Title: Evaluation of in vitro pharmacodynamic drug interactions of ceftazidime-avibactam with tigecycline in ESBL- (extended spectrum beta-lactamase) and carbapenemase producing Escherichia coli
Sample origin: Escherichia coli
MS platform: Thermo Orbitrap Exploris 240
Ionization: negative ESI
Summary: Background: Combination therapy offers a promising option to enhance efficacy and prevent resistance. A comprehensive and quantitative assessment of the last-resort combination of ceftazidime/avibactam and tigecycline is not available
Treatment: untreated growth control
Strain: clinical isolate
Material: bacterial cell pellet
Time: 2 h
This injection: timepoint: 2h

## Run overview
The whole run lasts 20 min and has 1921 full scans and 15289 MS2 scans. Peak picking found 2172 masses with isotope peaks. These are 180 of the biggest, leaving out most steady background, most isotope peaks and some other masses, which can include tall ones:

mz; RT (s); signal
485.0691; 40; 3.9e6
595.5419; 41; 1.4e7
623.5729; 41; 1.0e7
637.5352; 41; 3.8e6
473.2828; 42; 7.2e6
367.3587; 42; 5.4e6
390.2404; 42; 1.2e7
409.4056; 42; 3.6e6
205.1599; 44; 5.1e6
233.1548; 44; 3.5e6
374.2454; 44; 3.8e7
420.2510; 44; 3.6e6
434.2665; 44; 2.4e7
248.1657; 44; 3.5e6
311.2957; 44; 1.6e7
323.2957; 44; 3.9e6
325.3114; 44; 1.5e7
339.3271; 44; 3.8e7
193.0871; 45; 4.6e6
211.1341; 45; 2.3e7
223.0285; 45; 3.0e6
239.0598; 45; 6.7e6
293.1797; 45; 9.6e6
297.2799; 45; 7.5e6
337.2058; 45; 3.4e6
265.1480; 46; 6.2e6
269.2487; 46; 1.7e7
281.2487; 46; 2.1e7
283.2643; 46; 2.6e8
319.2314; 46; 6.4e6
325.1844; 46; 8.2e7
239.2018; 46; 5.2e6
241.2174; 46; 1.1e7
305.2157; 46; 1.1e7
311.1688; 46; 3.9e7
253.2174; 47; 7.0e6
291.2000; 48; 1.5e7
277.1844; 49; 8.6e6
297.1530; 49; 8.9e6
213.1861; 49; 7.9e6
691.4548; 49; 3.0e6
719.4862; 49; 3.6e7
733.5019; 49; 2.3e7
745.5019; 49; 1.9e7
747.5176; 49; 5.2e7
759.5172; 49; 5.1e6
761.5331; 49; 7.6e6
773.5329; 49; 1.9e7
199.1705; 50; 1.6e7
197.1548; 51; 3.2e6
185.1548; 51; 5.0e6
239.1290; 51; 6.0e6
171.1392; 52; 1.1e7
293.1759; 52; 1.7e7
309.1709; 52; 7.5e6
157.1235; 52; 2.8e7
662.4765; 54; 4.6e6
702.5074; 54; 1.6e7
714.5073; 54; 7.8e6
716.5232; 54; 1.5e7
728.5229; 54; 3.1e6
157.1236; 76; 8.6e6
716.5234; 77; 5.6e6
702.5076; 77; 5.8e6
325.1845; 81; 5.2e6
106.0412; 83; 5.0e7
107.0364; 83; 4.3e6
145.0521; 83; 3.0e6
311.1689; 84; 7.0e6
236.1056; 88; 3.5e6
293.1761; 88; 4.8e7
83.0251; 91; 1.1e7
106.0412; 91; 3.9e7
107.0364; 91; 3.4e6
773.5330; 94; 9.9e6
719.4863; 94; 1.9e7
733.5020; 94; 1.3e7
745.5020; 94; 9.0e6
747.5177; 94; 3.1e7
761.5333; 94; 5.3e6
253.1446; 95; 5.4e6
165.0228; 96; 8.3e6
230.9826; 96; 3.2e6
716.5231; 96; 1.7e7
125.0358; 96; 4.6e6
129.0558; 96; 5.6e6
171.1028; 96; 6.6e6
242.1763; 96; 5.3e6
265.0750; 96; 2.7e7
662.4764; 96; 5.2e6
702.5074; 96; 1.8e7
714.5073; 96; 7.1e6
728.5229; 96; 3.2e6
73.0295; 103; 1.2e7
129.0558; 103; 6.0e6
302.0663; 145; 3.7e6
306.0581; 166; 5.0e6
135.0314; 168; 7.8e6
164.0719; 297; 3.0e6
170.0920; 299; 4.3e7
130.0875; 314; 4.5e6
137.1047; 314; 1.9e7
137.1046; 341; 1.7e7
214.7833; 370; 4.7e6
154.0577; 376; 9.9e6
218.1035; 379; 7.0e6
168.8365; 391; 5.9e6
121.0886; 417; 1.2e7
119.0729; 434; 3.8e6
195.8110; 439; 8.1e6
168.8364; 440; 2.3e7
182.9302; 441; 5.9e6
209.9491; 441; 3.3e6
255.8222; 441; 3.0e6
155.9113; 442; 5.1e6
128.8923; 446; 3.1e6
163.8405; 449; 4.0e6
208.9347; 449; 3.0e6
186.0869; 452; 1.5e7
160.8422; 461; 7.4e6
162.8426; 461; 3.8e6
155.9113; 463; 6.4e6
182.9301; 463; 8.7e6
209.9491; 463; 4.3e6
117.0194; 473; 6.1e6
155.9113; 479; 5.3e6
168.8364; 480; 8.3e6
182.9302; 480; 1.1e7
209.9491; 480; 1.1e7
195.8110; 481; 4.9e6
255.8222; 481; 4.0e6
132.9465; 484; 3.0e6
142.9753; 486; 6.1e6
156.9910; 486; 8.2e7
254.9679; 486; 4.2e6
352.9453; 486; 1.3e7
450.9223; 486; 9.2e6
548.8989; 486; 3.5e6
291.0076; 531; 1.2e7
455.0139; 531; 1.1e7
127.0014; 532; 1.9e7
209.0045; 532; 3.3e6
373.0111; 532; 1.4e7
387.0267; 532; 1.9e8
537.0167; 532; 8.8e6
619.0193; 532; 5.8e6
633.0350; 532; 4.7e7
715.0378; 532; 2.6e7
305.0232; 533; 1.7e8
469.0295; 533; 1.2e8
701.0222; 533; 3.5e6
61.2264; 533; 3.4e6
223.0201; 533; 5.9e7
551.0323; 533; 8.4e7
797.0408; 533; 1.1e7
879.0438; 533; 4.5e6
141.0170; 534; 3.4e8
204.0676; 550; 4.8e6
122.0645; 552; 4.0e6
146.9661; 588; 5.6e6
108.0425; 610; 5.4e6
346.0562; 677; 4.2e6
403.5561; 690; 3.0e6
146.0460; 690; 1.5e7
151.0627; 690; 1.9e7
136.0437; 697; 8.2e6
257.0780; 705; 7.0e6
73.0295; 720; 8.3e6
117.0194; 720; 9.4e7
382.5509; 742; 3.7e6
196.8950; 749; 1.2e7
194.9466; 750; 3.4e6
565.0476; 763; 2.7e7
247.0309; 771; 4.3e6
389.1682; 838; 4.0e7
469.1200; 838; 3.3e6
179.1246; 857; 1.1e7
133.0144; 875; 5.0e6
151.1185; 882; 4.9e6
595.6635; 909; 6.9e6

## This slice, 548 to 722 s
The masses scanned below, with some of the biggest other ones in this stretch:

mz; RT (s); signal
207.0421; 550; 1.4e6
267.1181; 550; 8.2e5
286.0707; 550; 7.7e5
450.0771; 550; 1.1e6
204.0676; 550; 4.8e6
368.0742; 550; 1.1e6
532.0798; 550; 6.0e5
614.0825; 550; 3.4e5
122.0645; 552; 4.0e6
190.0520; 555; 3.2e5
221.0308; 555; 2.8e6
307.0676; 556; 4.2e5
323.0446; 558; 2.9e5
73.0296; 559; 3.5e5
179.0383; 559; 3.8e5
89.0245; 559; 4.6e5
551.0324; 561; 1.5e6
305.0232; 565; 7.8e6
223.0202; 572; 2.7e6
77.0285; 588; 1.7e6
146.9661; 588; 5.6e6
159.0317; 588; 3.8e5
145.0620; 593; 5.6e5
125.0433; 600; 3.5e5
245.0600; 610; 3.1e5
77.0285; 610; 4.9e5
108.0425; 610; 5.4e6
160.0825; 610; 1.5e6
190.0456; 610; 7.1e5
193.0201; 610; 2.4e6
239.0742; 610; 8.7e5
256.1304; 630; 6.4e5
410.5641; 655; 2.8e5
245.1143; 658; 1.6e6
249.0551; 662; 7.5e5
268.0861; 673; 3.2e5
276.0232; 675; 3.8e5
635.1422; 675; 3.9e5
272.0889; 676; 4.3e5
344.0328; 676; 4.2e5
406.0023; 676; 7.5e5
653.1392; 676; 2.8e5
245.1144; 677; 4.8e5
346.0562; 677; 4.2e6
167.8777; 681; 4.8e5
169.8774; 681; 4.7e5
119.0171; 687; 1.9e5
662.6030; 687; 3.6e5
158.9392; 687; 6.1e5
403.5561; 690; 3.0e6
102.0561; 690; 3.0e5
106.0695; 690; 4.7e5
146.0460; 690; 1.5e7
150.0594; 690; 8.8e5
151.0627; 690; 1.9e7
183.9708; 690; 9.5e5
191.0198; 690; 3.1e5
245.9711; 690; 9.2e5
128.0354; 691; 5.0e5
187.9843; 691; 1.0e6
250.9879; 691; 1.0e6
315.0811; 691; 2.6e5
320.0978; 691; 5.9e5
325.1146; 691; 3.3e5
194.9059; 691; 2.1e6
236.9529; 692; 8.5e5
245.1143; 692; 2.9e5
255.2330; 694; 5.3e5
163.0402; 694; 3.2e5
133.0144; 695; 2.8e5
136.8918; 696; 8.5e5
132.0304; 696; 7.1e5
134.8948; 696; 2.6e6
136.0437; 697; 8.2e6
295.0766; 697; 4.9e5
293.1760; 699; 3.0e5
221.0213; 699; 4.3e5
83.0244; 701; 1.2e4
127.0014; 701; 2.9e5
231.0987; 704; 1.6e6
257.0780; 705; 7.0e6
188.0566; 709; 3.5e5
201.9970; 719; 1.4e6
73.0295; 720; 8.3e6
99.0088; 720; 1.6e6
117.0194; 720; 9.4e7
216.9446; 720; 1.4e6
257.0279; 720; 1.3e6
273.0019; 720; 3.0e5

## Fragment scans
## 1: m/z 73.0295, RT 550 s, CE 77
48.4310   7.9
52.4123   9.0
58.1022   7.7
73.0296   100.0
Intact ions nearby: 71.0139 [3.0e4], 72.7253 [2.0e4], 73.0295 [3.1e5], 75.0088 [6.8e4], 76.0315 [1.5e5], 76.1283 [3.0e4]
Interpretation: Tentative composition C3H5O2-. This scan alone may not settle the call.

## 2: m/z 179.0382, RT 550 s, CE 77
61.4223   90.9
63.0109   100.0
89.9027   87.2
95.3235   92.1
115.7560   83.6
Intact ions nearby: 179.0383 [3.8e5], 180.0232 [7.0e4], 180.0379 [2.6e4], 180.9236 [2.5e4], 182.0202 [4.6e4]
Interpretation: The ion is C6H11O4S-. This scan alone may not settle the call. Some main peaks are unassigned, so the spectrum may be mixed.

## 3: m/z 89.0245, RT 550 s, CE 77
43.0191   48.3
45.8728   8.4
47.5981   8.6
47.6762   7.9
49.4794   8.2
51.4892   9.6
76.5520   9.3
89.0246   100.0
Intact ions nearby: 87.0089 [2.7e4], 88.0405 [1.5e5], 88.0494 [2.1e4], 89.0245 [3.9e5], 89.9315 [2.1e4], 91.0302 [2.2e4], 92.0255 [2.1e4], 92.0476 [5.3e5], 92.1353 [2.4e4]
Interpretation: The ion is C3H5O3-. This scan alone may not settle the call.

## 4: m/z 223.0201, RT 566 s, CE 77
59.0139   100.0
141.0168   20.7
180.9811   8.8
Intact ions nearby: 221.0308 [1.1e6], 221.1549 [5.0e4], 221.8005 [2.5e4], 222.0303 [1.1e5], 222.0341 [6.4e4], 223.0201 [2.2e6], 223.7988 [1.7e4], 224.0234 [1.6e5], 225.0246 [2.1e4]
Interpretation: Likely salt cluster ion: C6H9O6Na2-.

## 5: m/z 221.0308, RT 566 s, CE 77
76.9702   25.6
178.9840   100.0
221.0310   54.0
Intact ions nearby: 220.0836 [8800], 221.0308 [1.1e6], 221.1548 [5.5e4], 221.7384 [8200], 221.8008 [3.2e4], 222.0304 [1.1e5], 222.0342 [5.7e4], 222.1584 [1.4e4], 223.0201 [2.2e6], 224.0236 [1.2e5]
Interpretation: Likely inorganic or metal-containing ion.

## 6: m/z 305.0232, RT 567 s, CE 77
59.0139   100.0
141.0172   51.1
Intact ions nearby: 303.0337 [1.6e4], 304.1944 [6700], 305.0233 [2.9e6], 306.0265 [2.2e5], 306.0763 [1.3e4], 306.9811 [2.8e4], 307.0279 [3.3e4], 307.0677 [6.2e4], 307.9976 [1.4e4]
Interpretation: Likely salt cluster ion: C8H12O8Na3-. This scan alone may not settle the call.

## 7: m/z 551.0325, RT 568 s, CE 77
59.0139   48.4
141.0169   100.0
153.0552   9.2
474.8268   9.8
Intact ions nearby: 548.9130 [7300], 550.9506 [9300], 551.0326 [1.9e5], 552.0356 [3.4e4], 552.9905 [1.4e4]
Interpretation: Likely salt cluster ion: C14H21O14Na6-. This scan alone may not settle the call.

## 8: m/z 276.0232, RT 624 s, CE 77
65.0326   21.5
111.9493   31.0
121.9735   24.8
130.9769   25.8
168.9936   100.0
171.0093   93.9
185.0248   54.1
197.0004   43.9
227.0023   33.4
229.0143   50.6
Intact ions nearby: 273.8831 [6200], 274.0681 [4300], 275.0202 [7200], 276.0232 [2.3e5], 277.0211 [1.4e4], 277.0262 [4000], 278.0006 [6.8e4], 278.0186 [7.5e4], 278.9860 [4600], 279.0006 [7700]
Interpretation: Formula candidates: C14H8ClFNO2-, score 0.13.

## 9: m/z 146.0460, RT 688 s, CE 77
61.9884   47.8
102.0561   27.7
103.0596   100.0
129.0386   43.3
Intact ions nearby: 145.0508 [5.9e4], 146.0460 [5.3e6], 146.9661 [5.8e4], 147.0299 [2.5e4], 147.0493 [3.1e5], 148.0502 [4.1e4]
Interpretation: The ion is C5H8NO4-. Some main peaks are unassigned, so the spectrum may be mixed.

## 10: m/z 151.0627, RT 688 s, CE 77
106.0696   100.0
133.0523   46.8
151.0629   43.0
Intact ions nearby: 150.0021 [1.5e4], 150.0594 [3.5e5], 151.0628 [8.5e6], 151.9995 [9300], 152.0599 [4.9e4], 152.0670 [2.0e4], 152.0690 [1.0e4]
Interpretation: Tentative composition C6H7N4O-. This scan alone may not settle the call. Some main peaks are unassigned, so the spectrum may be mixed.

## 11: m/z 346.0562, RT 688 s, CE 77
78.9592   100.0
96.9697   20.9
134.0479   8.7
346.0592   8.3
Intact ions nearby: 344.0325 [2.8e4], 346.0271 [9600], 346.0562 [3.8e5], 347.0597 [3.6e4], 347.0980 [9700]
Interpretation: Likely adenosine 5'-monophosphate, Nc1ncnc2c1ncn2C1OC(COP(=O)(O)O)C(O)C1O (C10H14N5O7P, [M-H]-). Class: Purine nucleotides.
Peak formulas, by exact mass:
346.0592 = precursor
134.0479 = C5H4N5- deprotonated adenine
96.9697 = H2O4P- dihydrogen phosphate
78.9592 = O3P- metaphosphate
Structure candidates for C10H14N5O7P [M-H]-, most likely first:
adenosine 5'-monophosphate, Nc1ncnc2c1ncn2C1OC(COP(=O)(O)O)C(O)C1O 84%
not listed 16%

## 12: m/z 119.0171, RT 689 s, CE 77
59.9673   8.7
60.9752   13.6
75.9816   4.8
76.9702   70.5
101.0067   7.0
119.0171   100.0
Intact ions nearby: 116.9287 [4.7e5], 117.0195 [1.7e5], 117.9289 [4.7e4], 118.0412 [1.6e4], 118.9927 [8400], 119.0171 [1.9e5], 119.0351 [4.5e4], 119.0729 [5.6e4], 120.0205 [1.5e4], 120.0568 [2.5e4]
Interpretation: Tentative composition C4H7O2S-. Class: Sulfonyls.
Peak formulas, by exact mass:
119.0171 = precursor
101.0067 = C4H5OS- loss of H2O
76.9702 = CHO2S- loss of C3H6
60.9752 = CHOS- loss of C3H6O

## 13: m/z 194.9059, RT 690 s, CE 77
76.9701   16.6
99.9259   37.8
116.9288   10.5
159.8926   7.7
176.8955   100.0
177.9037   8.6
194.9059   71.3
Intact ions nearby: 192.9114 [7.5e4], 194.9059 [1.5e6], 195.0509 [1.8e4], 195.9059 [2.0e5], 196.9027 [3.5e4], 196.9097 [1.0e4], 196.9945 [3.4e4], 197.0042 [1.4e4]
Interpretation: Likely inorganic or metal-containing ion.

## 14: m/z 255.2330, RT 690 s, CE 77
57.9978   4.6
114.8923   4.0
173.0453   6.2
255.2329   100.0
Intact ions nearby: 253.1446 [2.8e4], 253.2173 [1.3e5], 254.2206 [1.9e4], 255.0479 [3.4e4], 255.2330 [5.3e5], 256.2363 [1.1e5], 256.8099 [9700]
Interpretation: Tentative composition C16H31O2-.

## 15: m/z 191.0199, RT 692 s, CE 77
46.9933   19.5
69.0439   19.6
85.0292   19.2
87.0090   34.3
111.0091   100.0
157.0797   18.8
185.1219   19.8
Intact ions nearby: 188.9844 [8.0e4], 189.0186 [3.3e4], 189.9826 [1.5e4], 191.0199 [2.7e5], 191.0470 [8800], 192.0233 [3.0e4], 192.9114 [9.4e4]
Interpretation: Tentatively Citric acid, O=C(O)CC(O)(CC(=O)O)C(=O)O (C6H8O7, [M-H]-).
Peak formulas, by exact mass:
111.0091 = C5H3O3- loss of CH4O4
87.0090 = C3H3O3-
85.0292 = C4H5O2-
Structure candidates for C6H8O7 [M-H]-, most likely first:
Citric acid, O=C(O)CC(O)(CC(=O)O)C(=O)O 61%
2-(dioxiran-3-ylmethyl)-2-hydroxybutanedioic acid, O=C(O)CC(O)(CC1OO1)C(=O)O 8%
2,3,4,6-tetrahydroxy-5-oxohex-3-enoic acid, O=C(CO)C(O)=C(O)C(O)C(=O)O 6%
not listed 25%

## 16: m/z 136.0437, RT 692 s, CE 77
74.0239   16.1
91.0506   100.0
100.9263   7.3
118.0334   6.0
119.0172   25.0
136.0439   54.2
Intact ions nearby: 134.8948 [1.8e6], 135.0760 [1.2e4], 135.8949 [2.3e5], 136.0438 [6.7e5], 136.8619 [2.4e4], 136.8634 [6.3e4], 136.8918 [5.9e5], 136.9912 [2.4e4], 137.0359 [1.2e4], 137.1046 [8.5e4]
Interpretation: Tentative composition C4H10NO2S-.

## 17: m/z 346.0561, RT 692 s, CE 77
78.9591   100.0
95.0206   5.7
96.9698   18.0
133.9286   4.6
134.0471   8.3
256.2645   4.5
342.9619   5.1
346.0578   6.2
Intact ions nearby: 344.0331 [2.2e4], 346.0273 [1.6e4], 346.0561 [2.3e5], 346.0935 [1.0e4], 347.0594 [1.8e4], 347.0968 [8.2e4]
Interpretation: Likely adenosine 5'-monophosphate, Nc1ncnc2c1ncn2C1OC(COP(=O)(O)O)C(O)C1O (C10H14N5O7P, [M-H]-). Class: Purine nucleotides.
Peak formulas, by exact mass:
346.0578 = precursor
134.0471 = C5H4N5- deprotonated adenine
96.9698 = H2O4P- dihydrogen phosphate
78.9591 = O3P- metaphosphate
Structure candidates for C10H14N5O7P [M-H]-, most likely first:
adenosine 5'-monophosphate, Nc1ncnc2c1ncn2C1OC(COP(=O)(O)O)C(O)C1O 84%
not listed 16%

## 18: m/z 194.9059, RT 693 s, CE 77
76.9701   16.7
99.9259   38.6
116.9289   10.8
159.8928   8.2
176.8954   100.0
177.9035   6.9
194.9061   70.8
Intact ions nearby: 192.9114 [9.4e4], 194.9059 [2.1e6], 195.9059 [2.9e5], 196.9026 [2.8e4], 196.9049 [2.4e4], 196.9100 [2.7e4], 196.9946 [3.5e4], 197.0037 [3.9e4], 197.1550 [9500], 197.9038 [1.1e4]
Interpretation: Likely inorganic or metal-containing ion.

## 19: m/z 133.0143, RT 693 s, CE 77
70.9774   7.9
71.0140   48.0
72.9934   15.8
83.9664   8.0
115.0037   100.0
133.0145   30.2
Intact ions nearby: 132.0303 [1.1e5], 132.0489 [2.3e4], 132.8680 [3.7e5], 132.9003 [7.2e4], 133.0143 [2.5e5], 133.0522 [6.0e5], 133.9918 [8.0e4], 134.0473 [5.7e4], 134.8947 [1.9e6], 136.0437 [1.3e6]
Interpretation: The ion is C4H5O5-.
Peak formulas, by exact mass:
133.0145 = precursor
115.0037 = C4H3O4- loss of H2O
72.9934 = C2HO3- loss of C2H4O2
71.0140 = C3H3O2- loss of CH2O3

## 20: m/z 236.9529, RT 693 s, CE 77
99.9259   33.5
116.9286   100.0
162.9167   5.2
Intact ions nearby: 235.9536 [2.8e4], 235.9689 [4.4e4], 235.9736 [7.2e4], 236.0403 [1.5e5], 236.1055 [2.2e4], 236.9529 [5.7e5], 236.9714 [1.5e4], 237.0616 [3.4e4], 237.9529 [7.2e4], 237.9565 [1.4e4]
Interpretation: Likely inorganic or metal-containing ion. This scan alone may not settle the call.

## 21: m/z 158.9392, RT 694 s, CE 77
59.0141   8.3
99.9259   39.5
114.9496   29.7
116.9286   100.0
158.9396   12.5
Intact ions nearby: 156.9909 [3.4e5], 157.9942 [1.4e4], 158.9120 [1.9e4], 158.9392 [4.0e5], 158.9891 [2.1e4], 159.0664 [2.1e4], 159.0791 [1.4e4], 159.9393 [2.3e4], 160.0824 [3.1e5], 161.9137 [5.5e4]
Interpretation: Likely inorganic or metal-containing ion.

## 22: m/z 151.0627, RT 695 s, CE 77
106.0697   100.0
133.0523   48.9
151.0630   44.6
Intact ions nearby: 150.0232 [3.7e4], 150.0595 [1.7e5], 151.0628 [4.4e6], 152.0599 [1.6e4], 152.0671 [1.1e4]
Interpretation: Tentative composition C6H7N4O-. This scan alone may not settle the call. Some main peaks are unassigned, so the spectrum may be mixed.

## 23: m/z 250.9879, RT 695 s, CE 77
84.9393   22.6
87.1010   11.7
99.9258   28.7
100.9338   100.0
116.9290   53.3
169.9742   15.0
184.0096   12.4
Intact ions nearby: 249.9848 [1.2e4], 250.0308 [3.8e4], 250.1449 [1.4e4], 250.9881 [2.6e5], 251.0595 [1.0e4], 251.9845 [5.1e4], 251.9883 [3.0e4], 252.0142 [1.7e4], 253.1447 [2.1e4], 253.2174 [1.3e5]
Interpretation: Likely inorganic or metal-containing ion.

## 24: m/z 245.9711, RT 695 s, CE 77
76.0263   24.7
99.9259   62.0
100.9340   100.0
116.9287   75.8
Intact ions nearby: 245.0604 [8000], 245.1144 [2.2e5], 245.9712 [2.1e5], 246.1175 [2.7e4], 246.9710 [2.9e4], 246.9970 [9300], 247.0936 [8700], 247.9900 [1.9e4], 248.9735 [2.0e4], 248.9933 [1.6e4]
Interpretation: Likely inorganic or metal-containing ion.

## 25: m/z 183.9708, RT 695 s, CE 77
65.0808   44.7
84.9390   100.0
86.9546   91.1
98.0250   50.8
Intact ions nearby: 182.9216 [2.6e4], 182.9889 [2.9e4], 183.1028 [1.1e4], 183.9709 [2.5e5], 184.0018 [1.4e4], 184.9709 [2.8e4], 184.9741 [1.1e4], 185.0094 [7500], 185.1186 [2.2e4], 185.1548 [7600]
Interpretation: Likely inorganic or metal-containing ion. This scan alone may not settle the call.

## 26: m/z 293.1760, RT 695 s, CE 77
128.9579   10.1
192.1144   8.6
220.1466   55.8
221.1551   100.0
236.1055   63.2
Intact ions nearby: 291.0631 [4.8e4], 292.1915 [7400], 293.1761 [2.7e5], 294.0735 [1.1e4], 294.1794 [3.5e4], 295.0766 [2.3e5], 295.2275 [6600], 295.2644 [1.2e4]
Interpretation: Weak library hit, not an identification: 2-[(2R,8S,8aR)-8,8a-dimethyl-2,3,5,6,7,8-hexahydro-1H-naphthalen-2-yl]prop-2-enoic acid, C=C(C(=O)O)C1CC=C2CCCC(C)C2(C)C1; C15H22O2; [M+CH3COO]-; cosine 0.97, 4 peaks. Formula candidates: C17H25O4-, score 0.85.

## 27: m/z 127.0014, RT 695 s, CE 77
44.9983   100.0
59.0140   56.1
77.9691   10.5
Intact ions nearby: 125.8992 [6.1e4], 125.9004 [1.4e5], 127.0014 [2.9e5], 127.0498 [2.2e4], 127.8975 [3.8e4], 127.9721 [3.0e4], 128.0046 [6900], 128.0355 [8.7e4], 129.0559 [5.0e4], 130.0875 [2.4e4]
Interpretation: Likely salt cluster ion: C3H4O4Na-. This scan alone may not settle the call.

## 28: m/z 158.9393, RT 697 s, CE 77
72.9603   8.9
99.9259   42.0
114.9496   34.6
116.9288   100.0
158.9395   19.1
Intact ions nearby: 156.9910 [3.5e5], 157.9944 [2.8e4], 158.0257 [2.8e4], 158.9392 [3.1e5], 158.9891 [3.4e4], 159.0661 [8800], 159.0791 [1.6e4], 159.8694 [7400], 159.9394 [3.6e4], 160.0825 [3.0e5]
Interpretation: Likely metal adduct ion.

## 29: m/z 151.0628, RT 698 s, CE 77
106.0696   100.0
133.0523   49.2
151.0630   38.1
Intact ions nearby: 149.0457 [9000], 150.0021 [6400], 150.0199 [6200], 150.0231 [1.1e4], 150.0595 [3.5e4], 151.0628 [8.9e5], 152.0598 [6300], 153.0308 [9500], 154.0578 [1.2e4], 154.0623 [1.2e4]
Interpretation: Tentative composition C6H7N4O-. Some main peaks are unassigned, so the spectrum may be mixed.

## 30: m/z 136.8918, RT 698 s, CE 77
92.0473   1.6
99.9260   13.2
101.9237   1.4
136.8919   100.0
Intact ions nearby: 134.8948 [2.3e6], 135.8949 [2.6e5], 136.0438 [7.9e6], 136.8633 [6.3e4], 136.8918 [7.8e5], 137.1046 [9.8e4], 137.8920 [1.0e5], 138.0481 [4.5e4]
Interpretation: Likely inorganic or metal-containing ion.

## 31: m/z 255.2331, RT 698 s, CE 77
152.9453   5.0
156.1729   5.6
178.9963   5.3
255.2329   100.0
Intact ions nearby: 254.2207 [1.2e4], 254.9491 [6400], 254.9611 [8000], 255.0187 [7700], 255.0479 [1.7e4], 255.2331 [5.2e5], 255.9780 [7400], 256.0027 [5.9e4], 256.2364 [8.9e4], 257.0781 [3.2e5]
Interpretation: The ion is C16H31O2-.

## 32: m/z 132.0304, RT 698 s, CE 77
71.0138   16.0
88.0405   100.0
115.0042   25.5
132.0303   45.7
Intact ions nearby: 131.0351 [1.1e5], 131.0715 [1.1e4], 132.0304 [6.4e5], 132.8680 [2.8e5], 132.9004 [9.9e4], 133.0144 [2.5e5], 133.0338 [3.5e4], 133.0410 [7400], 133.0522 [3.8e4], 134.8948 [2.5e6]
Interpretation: C4H7NO4, seen as [M-H]-; assigned to Aspartic acid, NC(CC(=O)O)C(=O)O. Class: Carboxylic acids and derivatives.
Peak formulas, by exact mass:
132.0303 = precursor
115.0042 = C4H3O4- loss of NH3
88.0405 = C3H6NO2- loss of CO2
71.0138 = C3H3O2- loss of CH3NO2
Structure candidates for C4H7NO4 [M-H]-, most likely first:
Aspartic acid, NC(CC(=O)O)C(=O)O 97%
not listed 3%

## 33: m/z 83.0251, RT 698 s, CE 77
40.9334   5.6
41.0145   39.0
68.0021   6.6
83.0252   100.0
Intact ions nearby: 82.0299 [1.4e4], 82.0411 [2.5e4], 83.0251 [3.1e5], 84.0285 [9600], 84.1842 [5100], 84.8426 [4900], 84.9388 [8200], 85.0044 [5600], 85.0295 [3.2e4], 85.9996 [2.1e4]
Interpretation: C3H3N2O-; most likely C3H4N2O as [M-H]-. No structure assigned.
Peak formulas, by exact mass:
83.0252 = precursor
68.0021 = C2N2O-•
Structure candidates for C3H4N2O [M-H]-, most likely first:
1,3-Dihydroimidazol-2-one, O=c1[nH]cc[nH]1 28%
Cyanoacetamide, N#CCC(N)=O 5%
not listed 67%

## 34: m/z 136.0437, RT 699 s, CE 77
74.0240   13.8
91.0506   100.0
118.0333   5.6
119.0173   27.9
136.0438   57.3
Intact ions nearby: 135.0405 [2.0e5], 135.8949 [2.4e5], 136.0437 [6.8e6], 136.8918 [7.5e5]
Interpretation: Tentative composition C4H10NO2S-. Some main peaks are unassigned, so the spectrum may be mixed.

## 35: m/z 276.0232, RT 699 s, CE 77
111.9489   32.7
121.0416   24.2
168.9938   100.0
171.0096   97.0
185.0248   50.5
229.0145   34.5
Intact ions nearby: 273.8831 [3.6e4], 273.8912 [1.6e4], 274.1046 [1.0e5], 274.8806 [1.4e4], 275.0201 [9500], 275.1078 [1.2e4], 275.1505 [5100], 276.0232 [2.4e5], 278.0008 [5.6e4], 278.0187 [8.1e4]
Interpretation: Formula candidates: C14H8ClFNO2-, score 0.46.

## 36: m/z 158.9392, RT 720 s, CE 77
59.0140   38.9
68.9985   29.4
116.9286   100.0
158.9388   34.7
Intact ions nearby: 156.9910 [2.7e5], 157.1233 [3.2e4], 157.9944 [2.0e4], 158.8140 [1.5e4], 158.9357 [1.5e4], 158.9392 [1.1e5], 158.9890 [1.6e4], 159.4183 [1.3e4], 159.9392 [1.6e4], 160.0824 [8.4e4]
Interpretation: Likely inorganic or metal-containing ion. This scan alone may not settle the call.

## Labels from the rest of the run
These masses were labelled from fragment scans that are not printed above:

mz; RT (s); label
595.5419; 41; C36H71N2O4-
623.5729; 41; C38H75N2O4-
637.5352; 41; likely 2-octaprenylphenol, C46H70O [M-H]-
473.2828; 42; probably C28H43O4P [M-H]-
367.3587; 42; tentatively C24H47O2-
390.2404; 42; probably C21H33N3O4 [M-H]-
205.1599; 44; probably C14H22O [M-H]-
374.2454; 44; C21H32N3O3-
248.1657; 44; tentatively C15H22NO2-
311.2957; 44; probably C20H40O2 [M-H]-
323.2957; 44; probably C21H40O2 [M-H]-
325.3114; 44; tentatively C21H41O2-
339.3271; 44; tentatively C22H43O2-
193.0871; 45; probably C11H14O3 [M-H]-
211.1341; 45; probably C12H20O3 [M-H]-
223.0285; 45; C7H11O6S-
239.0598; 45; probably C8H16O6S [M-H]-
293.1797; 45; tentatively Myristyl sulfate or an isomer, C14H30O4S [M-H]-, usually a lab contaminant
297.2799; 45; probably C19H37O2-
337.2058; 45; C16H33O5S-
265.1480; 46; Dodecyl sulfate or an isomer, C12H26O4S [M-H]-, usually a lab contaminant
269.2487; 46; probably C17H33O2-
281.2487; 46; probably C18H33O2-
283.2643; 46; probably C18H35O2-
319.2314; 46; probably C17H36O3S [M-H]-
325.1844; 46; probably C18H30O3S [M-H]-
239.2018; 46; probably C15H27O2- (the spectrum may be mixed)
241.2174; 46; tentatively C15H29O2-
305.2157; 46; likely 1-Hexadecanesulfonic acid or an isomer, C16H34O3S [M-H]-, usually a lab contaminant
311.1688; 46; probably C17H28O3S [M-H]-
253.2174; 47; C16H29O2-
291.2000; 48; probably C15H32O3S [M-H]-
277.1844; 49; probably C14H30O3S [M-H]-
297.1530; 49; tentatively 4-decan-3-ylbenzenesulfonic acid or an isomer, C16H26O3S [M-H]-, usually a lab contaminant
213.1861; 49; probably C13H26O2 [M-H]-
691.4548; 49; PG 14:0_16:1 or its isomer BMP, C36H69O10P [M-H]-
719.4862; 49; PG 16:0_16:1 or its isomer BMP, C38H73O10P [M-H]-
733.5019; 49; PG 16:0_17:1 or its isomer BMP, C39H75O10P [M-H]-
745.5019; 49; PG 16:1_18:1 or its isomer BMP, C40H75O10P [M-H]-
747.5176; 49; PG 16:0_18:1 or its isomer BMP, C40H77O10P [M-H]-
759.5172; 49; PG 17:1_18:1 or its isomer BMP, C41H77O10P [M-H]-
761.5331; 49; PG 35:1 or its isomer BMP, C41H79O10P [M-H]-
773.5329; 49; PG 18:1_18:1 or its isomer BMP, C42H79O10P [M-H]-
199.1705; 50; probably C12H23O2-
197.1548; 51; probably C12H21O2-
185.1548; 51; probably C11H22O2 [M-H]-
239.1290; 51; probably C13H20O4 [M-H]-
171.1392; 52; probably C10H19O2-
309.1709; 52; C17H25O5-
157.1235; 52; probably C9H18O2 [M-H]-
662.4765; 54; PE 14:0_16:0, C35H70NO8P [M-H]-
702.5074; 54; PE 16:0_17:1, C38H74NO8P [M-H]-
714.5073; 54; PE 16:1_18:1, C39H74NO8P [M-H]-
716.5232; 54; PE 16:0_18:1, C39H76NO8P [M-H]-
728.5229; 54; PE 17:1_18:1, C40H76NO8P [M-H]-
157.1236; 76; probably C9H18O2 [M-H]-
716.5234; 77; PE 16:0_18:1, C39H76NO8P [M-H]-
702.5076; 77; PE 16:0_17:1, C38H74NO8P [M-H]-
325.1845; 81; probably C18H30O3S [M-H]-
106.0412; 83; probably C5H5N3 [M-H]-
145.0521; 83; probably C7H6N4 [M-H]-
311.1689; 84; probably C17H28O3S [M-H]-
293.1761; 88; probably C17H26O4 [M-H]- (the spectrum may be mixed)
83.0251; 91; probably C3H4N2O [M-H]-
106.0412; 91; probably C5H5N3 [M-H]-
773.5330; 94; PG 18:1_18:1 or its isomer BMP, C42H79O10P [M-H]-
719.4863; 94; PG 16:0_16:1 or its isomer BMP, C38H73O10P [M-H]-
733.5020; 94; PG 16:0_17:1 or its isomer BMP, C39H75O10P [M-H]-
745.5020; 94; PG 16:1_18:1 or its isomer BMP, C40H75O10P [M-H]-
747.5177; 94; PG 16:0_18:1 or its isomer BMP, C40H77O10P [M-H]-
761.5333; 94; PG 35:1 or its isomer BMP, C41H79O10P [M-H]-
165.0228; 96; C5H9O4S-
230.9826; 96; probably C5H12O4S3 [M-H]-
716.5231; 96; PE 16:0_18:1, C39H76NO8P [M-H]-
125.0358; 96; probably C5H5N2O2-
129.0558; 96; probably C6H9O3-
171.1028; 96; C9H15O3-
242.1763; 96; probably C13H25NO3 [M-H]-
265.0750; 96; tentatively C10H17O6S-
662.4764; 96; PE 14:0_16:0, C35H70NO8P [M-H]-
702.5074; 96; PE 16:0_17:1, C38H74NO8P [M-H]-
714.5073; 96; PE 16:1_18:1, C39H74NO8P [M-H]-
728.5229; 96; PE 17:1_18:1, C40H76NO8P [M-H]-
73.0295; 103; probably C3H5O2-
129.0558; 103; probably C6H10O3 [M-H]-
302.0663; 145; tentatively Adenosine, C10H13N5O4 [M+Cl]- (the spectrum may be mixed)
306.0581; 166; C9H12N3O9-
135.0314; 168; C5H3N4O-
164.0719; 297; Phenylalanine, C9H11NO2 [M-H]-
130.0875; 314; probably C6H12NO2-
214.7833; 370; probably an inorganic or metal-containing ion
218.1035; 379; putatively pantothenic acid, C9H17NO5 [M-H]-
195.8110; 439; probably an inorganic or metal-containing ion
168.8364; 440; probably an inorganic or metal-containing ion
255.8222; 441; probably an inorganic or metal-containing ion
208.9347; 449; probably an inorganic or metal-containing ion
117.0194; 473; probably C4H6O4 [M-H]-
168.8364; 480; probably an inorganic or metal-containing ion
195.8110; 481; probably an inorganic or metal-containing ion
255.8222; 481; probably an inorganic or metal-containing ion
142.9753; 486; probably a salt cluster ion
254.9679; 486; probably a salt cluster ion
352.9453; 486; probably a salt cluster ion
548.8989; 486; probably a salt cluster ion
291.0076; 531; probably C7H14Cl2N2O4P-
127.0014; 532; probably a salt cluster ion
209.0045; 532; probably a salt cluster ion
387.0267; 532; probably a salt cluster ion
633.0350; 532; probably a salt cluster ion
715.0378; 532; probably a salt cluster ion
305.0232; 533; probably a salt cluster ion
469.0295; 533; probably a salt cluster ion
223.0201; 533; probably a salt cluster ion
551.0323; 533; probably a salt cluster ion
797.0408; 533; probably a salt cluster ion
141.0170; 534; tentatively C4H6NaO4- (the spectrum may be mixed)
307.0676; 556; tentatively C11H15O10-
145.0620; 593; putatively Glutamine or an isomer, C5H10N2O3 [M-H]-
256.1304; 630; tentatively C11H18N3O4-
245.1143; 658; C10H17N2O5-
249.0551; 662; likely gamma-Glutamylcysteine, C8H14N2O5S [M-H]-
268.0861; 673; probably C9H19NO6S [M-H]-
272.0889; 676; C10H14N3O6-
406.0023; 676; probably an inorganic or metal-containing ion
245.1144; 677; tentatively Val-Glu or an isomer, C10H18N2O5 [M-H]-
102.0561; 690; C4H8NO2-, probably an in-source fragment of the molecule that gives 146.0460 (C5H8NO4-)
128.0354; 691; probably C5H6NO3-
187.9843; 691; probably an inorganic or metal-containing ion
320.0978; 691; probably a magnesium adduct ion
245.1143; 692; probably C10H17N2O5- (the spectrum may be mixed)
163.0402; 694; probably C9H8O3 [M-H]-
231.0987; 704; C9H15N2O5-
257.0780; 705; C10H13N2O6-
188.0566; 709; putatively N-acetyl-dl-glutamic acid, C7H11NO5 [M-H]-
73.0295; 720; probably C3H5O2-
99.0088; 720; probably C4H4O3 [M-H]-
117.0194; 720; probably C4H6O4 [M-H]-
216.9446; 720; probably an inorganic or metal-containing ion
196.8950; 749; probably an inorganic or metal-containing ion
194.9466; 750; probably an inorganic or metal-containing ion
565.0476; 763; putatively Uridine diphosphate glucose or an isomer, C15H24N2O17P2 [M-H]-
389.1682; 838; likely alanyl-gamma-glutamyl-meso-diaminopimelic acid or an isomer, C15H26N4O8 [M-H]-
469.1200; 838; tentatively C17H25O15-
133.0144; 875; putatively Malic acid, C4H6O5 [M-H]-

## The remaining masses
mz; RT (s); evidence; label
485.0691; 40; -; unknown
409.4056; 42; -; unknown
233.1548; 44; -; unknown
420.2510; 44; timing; probably [M+HCOO]- of the molecule that gives 374.2454 (C21H33N3O3)
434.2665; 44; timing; probably [M+CH3COO]- of the molecule that gives 374.2454 (C21H33N3O3)
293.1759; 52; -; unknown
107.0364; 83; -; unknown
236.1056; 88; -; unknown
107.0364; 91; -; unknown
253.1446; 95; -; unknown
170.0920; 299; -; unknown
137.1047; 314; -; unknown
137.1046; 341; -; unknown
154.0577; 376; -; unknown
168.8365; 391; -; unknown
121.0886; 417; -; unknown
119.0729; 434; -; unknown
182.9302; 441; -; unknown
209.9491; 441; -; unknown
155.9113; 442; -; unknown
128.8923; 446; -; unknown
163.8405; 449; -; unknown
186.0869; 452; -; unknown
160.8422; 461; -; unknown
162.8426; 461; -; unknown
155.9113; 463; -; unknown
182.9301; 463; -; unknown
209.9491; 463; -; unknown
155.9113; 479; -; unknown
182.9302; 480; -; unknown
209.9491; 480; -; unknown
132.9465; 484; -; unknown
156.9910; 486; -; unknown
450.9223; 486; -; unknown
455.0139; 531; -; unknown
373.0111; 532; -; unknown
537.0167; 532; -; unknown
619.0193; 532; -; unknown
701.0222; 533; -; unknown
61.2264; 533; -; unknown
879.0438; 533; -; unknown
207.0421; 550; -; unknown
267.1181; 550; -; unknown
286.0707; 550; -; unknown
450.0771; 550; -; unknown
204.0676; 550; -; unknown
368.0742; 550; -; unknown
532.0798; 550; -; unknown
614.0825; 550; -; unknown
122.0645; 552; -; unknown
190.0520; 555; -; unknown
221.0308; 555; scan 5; probably an inorganic or metal-containing ion
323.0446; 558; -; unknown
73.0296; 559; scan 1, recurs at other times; tentatively C3H5O2- (perhaps background, or a peak's tail)
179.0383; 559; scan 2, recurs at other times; probably C6H11O4S- (the spectrum may be mixed) (perhaps background, or a peak's tail)
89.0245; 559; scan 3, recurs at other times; probably C3H5O3- (perhaps background, or a peak's tail)
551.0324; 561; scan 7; probably a salt cluster ion
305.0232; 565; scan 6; probably a salt cluster ion
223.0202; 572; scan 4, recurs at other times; probably a salt cluster ion (perhaps background, or a peak's tail)
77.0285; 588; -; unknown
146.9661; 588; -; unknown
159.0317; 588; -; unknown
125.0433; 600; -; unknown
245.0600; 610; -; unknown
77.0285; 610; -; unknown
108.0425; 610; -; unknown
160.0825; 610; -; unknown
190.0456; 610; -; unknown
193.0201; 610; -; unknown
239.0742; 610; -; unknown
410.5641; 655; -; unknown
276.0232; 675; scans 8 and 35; unknown
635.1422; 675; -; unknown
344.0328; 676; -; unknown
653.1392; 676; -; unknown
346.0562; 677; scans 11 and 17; likely adenosine 5'-monophosphate, C10H14N5O7P [M-H]-
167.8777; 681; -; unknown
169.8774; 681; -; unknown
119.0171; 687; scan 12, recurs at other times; tentatively C4H7O2S- (perhaps background, or a peak's tail)
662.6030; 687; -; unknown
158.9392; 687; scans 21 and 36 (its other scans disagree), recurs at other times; probably an inorganic or metal-containing ion (perhaps background, or a peak's tail)
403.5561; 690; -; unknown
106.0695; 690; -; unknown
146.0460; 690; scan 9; probably C5H8NO4- (the spectrum may be mixed)
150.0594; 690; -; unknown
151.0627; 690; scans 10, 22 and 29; tentatively C6H7N4O- (the spectrum may be mixed)
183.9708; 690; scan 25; probably an inorganic or metal-containing ion
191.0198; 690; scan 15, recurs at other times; tentatively Citric acid, C6H8O7 [M-H]- (perhaps background, or a peak's tail)
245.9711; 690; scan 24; probably an inorganic or metal-containing ion
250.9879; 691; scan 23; probably an inorganic or metal-containing ion
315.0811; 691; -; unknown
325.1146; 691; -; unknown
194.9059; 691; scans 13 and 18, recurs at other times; probably an inorganic or metal-containing ion (perhaps background, or a peak's tail)
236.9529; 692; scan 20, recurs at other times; probably an inorganic or metal-containing ion (perhaps background, or a peak's tail)
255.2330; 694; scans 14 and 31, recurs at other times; tentatively C16H31O2- (perhaps background, or a peak's tail)
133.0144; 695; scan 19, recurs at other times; C4H5O5- (perhaps background, or a peak's tail)
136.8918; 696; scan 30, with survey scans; probably an isotope peak of 134.8948
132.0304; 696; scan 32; Aspartic acid, C4H7NO4 [M-H]-
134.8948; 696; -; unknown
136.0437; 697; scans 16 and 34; tentatively C4H10NO2S-
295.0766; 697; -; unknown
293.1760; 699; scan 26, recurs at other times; unknown (perhaps background, or a peak's tail)
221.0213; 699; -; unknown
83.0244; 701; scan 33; probably C3H4N2O [M-H]-
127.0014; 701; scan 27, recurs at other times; probably a salt cluster ion (perhaps background, or a peak's tail)
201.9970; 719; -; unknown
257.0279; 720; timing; probably [2M+Na-2H]- of the molecule that gives 117.0194 (C4H6O4)
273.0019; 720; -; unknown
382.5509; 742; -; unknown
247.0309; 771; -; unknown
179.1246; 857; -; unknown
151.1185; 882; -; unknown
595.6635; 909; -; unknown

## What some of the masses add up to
- At 44 s, 3 masses probably come from one molecule, C21H33N3O3: 374.2454 [M-H]-, 420.2510 [M+HCOO]- and 434.2665 [M+CH3COO]-.
- At 720 s, 2 masses probably come from one molecule, C4H6O4: 117.0194 [M-H]- and 257.0279 [2M+Na-2H]-.